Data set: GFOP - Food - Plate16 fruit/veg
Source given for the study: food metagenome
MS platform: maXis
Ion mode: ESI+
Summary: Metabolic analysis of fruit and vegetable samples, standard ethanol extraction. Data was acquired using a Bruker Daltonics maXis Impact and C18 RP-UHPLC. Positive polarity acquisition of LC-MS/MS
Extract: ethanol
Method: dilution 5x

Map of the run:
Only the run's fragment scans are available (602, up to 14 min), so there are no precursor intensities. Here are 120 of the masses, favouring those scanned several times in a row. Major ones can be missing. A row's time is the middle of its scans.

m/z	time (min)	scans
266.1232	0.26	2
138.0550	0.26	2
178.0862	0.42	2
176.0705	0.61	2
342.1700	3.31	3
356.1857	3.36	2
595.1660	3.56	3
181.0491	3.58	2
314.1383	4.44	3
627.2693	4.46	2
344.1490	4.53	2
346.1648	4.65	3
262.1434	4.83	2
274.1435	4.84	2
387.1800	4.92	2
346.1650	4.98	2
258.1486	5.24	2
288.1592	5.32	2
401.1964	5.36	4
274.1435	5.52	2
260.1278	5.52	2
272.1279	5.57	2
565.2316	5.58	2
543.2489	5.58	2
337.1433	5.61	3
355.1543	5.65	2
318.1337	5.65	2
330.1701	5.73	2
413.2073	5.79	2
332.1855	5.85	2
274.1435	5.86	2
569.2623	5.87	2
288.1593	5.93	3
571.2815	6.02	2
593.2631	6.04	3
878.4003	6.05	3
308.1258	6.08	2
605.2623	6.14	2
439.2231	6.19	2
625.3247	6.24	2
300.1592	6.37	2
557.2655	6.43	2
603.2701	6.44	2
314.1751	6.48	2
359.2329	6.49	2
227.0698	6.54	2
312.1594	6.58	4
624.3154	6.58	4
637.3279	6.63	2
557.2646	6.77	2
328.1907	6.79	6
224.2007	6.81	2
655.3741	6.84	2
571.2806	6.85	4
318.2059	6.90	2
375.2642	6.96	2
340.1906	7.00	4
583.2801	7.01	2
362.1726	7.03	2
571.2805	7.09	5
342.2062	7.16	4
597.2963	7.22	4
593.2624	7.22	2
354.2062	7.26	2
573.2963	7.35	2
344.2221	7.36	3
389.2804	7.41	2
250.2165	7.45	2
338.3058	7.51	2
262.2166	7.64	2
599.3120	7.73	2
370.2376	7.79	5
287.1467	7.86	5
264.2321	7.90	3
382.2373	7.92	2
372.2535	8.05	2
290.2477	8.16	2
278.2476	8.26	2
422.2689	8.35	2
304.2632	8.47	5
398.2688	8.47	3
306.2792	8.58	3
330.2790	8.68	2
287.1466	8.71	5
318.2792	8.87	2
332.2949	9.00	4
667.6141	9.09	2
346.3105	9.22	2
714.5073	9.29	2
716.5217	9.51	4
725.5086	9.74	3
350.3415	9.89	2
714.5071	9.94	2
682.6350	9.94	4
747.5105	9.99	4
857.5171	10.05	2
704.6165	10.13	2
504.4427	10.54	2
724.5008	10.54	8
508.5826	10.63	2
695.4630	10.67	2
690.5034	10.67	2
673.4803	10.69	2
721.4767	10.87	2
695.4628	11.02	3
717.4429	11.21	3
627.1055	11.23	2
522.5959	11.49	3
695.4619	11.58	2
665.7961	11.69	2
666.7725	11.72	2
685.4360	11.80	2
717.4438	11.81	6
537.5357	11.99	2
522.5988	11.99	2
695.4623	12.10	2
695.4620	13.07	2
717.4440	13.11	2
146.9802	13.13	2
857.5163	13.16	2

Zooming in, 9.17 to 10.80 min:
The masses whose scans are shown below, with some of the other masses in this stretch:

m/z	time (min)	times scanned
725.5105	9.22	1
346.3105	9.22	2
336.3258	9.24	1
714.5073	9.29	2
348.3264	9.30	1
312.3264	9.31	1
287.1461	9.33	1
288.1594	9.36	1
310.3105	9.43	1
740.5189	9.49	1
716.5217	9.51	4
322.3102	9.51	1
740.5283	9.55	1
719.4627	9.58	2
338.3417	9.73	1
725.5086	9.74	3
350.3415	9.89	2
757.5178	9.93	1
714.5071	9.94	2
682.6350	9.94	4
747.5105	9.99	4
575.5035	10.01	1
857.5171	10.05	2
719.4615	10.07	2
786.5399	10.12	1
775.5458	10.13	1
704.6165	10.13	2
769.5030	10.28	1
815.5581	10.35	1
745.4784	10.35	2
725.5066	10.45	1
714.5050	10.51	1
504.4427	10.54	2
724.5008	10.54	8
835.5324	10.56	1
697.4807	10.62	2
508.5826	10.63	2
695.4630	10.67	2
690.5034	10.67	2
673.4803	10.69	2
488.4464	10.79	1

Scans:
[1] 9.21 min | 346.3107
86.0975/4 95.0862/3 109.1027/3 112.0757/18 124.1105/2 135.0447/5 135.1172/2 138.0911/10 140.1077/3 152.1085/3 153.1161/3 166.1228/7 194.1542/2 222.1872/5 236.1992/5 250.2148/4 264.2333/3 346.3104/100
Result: Tentative formulas, best first: C23H40NO+ 0.70. The first would be C23H39NO as [M+H]+. If C23H40NO+: assigned ions: 264.2333 C17H30NO+, 194.1542 C12H20NO+, 166.1228 C10H16NO+, 140.1077 C8H14NO+, 138.0911 C8H12NO+, 135.1172 C10H15+, 112.0757 C6H10NO+, 95.0862 C7H11+.

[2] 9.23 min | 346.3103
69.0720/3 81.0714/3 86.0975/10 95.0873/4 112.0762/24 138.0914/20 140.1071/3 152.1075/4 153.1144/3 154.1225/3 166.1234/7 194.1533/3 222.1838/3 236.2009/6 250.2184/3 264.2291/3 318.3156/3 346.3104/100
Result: Mass differences fit CO to 318.3156. Small ions: 166.1234 C10H16NO+, 154.1225 C9H16NO+, 152.1075 C9H14NO+, 140.1071 C8H14NO+, 138.0914 C8H12NO+, 112.0762 C6H10NO+.

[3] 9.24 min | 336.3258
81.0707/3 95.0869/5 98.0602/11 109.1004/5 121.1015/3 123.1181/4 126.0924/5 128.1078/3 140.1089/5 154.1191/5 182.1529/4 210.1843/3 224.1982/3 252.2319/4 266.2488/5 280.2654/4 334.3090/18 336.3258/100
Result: Ion formula probably C22H42NO+.

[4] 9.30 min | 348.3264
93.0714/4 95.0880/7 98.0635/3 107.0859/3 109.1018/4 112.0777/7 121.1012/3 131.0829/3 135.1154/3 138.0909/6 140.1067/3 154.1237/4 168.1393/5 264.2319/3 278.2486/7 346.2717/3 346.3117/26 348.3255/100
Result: Ion formula probably C23H42NO+.

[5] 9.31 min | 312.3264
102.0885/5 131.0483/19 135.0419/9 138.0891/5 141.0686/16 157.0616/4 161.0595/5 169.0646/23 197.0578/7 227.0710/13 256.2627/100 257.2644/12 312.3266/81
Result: Likely formula C20H41NO ([M+H]+, ion C20H42NO+).
Peaks:
  m/z 312.3266 precursor
  m/z 256.2627 C16H34NO+ loss of C4H8

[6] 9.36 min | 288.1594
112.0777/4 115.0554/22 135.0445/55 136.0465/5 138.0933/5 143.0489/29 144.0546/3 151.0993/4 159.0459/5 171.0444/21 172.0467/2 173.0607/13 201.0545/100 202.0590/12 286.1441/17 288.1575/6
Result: Composition C17H22NO3+; not identified further. Class: Benzodioxoles.
Peaks:
  m/z 288.1575 precursor
  m/z 201.0545 C12H9O3+ loss of C5H13N
  m/z 171.0444 C11H7O2+ loss of C6H15NO
  m/z 143.0489 C10H7O+ loss of C7H15NO2
  m/z 135.0445 C8H7O2+ loss of C9H15NO

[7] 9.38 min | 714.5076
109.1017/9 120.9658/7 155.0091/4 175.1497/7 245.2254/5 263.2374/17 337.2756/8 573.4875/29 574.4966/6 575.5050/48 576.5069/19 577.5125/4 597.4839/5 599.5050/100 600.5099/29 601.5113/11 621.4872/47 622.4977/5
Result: Composition C39H73NO8P+; not identified further. Class: Glycerophospholipids.
Peaks:
  m/z 622.4977 C37H69NO4P+ loss of C2H4O4
  m/z 621.4872 C34H70O7P+ loss of C5H3NO
  m/z 575.5050 C37H67O4+ loss of C2H6NO4P
  m/z 574.4966 C33H69NO4P+ loss of C6H4O4
  m/z 573.4875 C37H65O4+ loss of C2H8NO4P
  m/z 263.2374 C18H31O+
  m/z 245.2254 C18H29+
  m/z 109.1017 C8H13+

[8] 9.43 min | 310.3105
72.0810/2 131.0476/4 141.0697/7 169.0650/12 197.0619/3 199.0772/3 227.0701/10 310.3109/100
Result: Small ions: 72.0810 C4H10N+.

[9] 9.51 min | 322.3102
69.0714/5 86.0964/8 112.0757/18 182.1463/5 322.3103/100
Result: Likely formula C21H39NO ([M+H]+, ion C21H40NO+).
Peaks:
  m/z 322.3103 precursor
  m/z 112.0757 C6H10NO+
  m/z 86.0964 C5H12N+

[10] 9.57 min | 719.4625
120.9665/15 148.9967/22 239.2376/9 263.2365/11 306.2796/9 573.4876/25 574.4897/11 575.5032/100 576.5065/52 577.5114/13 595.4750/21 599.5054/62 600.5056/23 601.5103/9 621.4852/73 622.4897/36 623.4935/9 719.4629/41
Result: Ion formula probably C39H69NaO8P+.
Peaks:
  m/z 719.4629 precursor
  m/z 621.4852 C39H66NaO4+ loss of H3PO4
  m/z 263.2365 C18H31O+
  m/z 239.2376 C16H31O+
  m/z 148.9967 C2H7NaO4P+

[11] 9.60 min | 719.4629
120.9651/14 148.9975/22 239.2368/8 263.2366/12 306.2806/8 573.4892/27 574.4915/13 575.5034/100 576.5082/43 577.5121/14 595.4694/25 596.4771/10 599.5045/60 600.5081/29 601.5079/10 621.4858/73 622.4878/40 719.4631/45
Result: Ion formula probably C39H69NaO8P+.
Peaks:
  m/z 719.4631 precursor
  m/z 621.4858 C39H66NaO4+ loss of H3PO4
  m/z 595.4694 C37H64NaO4+ loss of C2H5O4P
  m/z 573.4892 C37H65O4+ loss of C2H4NaO4P
  m/z 263.2366 C18H31O+
  m/z 239.2368 C16H31O+
  m/z 148.9975 C2H7NaO4P+

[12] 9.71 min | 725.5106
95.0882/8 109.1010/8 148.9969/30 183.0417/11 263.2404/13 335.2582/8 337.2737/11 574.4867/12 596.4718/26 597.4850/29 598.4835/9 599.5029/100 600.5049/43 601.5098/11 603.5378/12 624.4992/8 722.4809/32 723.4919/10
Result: Likely formula C41H73O8P ([M+H]+, ion C41H74O8P+).
Peaks:
  m/z 599.5029 C39H67O4+ loss of C2H7O4P
  m/z 337.2737 C21H37O3+
  m/z 335.2582 C21H35O3+
  m/z 183.0417 C5H12O5P+
  m/z 109.1010 C8H13+

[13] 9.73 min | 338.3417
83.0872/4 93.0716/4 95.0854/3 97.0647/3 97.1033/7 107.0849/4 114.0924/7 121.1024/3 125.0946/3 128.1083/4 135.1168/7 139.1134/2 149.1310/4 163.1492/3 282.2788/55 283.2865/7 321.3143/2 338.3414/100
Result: Likely formula C22H43NO ([M+H]+, ion C22H44NO+). Class: Fatty Acyls. A better scan would help confirm this.
Peaks:
  m/z 338.3414 precursor
  m/z 321.3143 C22H41O+ loss of NH3
  m/z 282.2788 C18H36NO+ loss of C4H8
  m/z 135.1168 C10H15+
  m/z 107.0849 C8H11+
  m/z 97.0647 C6H9O+
  m/z 95.0854 C7H11+

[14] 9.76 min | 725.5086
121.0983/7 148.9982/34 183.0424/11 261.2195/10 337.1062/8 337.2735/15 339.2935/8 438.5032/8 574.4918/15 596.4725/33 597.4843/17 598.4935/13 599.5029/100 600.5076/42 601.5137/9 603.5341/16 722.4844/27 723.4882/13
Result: Likely formula C41H73O8P ([M+H]+, ion C41H74O8P+).
Peaks:
  m/z 603.5341 C39H71O4+ loss of C2H3O4P
  m/z 599.5029 C39H67O4+ loss of C2H7O4P
  m/z 598.4935 C39H66O4+•
  m/z 337.2735 C21H37O3+
  m/z 183.0424 C5H12O5P+

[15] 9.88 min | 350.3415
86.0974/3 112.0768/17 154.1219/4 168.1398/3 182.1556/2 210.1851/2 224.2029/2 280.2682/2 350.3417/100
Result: Composition C23H44NO+; not identified further. A better scan would help confirm this.

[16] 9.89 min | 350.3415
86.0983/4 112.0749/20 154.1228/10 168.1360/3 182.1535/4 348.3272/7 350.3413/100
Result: Probably FA 18:1 amide of piperidine, C23H43NO, as [M+H]+.
Peaks:
  m/z 350.3413 precursor
  m/z 182.1535 C11H20NO+ loss of C12H24
  m/z 154.1228 C9H16NO+ loss of C14H28
  m/z 112.0749 C6H10NO+

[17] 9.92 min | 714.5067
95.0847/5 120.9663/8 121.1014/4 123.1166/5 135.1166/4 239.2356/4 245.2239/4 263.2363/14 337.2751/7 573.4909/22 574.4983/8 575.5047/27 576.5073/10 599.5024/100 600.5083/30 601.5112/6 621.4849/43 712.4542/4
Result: Composition C39H73NO8P+; not identified further. Class: Glycerophospholipids.
Peaks:
  m/z 621.4849 C34H70O7P+ loss of C5H3NO
  m/z 575.5047 C37H67O4+ loss of C2H6NO4P
  m/z 574.4983 C33H69NO4P+ loss of C6H4O4
  m/z 337.2751 C21H37O3+
  m/z 263.2363 C18H31O+
  m/z 123.1166 C9H15+
  m/z 121.1014 C9H13+
  m/z 95.0847 C7H11+

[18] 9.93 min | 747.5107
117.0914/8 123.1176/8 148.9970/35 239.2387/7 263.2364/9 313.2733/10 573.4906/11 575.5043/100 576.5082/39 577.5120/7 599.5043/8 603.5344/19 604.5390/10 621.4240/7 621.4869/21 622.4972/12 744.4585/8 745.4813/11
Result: Small ions: 123.1176 C9H15+, 117.0914 C6H13O2+.

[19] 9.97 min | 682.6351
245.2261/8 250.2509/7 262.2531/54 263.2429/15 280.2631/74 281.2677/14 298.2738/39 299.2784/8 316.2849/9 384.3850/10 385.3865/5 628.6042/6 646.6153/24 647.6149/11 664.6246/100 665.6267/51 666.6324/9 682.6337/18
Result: Likely formula C42H83NO5 ([M+H]+, ion C42H84NO5+). Class: Sphingolipids.
Peaks:
  m/z 682.6337 precursor
  m/z 664.6246 C42H82NO4+ loss of H2O
  m/z 646.6153 C42H80NO3+ loss of 2 H2O
  m/z 628.6042 C42H78NO2+ loss of 3 H2O
  m/z 384.3850 C24H50NO2+
  m/z 316.2849 C18H38NO3+
  m/z 298.2738 C18H36NO2+
  m/z 280.2631 C18H34NO+
  m/z 262.2531 C18H32N+
  m/z 245.2261 C18H29+

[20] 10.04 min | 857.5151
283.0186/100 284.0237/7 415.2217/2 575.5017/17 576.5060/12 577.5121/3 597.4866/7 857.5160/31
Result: Likely formula C43H79O13P ([M+Na]+, ion C43H79NaO13P+). Class: Glycerophospholipids.
Peaks:
  m/z 857.5160 precursor
  m/z 283.0186 C6H13NaO9P+

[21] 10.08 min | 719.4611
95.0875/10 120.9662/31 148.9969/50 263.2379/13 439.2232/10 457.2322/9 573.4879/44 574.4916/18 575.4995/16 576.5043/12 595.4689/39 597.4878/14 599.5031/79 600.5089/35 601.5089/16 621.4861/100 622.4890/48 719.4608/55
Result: Likely formula C39H69O8P ([M+Na]+, ion C39H69NaO8P+). Class: Glycerophospholipids.
Peaks:
  m/z 719.4608 precursor
  m/z 621.4861 C39H66NaO4+ loss of H3PO4
  m/z 599.5031 C37H68NaO4+ loss of C2HO4P
  m/z 597.4878 C37H66NaO4+ loss of C2H3O4P
  m/z 595.4689 C37H64NaO4+ loss of C2H5O4P
  m/z 457.2322 C21H39NaO7P+
  m/z 263.2379 C18H31O+
  m/z 148.9969 C2H7NaO4P+

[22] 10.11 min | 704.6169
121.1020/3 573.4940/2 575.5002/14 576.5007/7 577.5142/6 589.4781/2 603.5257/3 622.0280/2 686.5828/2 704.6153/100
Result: Probably Cer 42:1;O4, C42H83NO5, as [M+Na]+. This ion alone may not settle the call.
Peaks:
  m/z 704.6153 precursor
  m/z 589.4781 C35H66NaO5+ loss of C7H17N
  m/z 577.5142 C35H70NaO4+ loss of C7H13NO
  m/z 575.5002 C35H68NaO4+ loss of C7H15NO
  m/z 121.1020 C9H13+

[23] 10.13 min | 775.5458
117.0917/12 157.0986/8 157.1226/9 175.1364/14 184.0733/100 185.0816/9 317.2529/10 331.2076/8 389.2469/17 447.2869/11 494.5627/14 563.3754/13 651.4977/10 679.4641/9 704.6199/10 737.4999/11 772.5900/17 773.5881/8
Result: Small ions: 157.1226 C9H17O2+, 117.0917 C6H13O2+.

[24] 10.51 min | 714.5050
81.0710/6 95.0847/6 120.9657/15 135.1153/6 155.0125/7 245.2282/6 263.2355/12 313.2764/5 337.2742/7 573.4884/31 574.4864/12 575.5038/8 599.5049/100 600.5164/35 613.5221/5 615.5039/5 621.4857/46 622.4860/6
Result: Lipid: PE 34:3 (C39H72NO8P, [M+H]+).
Peaks:
  m/z 621.4857 C34H70O7P+ loss of C5H3NO
  m/z 575.5038 C37H67O4+ loss of C2H6NO4P
  m/z 573.4884 C37H65O4+ loss of C2H8NO4P
  m/z 337.2742 C21H37O3+
  m/z 95.0847 C7H11+

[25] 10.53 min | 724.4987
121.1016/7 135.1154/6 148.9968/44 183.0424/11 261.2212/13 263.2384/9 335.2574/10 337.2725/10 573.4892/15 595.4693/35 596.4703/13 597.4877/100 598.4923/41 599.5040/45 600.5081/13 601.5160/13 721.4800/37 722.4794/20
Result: Small ions: 121.1016 C9H13+.

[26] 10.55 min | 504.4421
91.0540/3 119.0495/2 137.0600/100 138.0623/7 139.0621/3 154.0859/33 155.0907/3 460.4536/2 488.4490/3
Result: Composition C32H58NO3+; not identified further. Class: Phenols.
Peaks:
  m/z 154.0859 C8H12NO2+
  m/z 137.0600 C8H9O2+

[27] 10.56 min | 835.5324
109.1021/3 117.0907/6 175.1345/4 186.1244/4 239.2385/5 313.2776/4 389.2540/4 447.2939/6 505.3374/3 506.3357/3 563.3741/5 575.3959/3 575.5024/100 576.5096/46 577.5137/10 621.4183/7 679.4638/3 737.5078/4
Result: A weak lead: PI 34:2, C43H79O13P, [M+H]+.
Peaks:
  m/z 576.5096 C37H68O4+•
  m/z 575.5024 C37H67O4+
  m/z 447.2939 C23H43O8+
  m/z 389.2540 C20H37O7+
  m/z 117.0907 C6H13O2+

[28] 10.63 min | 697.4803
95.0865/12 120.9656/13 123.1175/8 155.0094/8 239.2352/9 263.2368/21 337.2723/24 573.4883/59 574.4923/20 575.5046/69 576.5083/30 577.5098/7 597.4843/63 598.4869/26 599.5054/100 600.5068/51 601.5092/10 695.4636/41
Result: A weak lead: PA 36:4, C39H69O8P, [M+H]+.
Peaks:
  m/z 599.5054 C39H67O4+ loss of H3PO4
  m/z 575.5046 C37H67O4+ loss of C2H3O4P
  m/z 573.4883 C37H65O4+ loss of C2H5O4P
  m/z 337.2723 C21H37O3+
  m/z 263.2368 C18H31O+
  m/z 155.0094 C3H8O5P+
  m/z 123.1175 C9H15+

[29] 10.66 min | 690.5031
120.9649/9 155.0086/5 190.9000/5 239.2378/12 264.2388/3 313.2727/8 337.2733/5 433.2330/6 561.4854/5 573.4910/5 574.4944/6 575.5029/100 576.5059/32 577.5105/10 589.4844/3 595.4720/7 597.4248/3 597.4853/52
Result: Composition C37H73NO8P+; not identified further. Class: Glycerophospholipids.
Peaks:
  m/z 597.4853 C32H70O7P+ loss of C5H3NO
  m/z 574.4944 C33H69NO4P+ loss of C4H4O4
  m/z 561.4854 C36H65O4+
  m/z 433.2330 C21H38O7P+
  m/z 337.2733 C21H37O3+
  m/z 313.2727 C19H37O3+
  m/z 239.2378 C16H31O+

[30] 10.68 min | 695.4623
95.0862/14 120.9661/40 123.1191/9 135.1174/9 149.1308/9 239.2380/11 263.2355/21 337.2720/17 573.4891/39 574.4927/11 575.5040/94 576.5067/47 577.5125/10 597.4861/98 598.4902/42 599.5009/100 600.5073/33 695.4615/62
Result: Likely formula C37H69O8P ([M+Na]+, ion C37H69NaO8P+). Class: Glycerophospholipids.
Peaks:
  m/z 695.4615 precursor
  m/z 599.5009 C37H68NaO4+ loss of HO4P
  m/z 597.4861 C37H66NaO4+ loss of H3PO4
  m/z 263.2355 C16H32NaO+
  m/z 239.2380 C16H31O+
  m/z 135.1174 C10H15+
  m/z 95.0862 C7H11+

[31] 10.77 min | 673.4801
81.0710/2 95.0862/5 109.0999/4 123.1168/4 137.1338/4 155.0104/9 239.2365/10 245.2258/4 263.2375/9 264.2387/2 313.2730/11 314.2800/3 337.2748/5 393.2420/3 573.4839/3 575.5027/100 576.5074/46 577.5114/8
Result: Appears at about the same time as scan 30, and the two masses fit one molecule, C37H69O8P, as [M+Na]+ there and [M+H]+ here. So this ion is probably C37H70O8P+.
Peaks:
  m/z 575.5027 C37H67O4+ loss of H3PO4
  m/z 337.2748 C21H37O3+
  m/z 313.2730 C19H37O3+
  m/z 263.2375 C18H31O+
  m/z 245.2258 C18H29+
  m/z 239.2365 C16H31O+
  m/z 155.0104 C3H8O5P+
  m/z 123.1168 C9H15+
  m/z 95.0862 C7H11+

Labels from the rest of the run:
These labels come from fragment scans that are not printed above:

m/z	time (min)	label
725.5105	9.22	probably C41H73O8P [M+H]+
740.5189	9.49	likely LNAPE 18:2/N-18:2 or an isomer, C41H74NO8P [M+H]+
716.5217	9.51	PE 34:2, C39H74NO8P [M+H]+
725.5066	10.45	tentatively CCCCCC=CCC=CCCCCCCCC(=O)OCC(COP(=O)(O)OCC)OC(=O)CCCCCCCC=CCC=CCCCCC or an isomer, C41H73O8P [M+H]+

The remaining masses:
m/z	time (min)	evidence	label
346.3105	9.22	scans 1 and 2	unlabelled
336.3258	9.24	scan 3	tentatively C22H42NO+
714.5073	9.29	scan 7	C39H73NO8P+
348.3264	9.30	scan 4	tentatively C23H42NO+
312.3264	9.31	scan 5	probably C20H41NO [M+H]+
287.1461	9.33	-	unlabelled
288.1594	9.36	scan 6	C17H22NO3+
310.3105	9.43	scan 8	unlabelled
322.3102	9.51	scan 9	probably C21H39NO [M+H]+
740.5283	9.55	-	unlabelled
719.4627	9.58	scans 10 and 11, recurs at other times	tentatively C39H69NaO8P+ (perhaps background, or a peak's tail)
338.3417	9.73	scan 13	probably C22H43NO [M+H]+
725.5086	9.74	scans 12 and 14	probably C41H73O8P [M+H]+
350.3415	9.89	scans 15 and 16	likely FA 18:1 amide of piperidine, C23H43NO [M+H]+
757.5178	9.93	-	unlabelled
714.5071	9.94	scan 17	C39H73NO8P+
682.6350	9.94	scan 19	probably C42H83NO5 [M+H]+
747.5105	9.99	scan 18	unlabelled
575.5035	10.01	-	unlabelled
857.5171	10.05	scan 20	probably C43H79O13P [M+Na]+
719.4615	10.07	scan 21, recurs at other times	probably C39H69O8P [M+Na]+ (perhaps background, or a peak's tail)
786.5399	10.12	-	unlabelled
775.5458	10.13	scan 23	unlabelled
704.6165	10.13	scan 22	likely Cer 42:1;O4, C42H83NO5 [M+Na]+
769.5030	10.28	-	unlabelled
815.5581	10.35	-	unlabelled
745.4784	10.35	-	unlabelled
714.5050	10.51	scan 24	PE 34:3, C39H72NO8P [M+H]+
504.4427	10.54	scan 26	C32H58NO3+
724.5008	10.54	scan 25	unlabelled
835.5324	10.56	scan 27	tentatively PI 34:2, C43H79O13P [M+H]+
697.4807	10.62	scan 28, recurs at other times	tentatively PA 36:4, C39H69O8P [M+H]+ (perhaps background, or a peak's tail)
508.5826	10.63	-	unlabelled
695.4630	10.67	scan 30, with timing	probably [M+Na]+ of the molecule that gives 673.4803 (C37H69O8P)
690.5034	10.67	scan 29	C37H73NO8P+
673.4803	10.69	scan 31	probably C37H69O8P [M+H]+
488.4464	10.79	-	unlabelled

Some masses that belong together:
- At 10.69 min, 2 masses probably come from one molecule, C37H69O8P: 673.4803 [M+H]+ and 695.4630 [M+Na]+.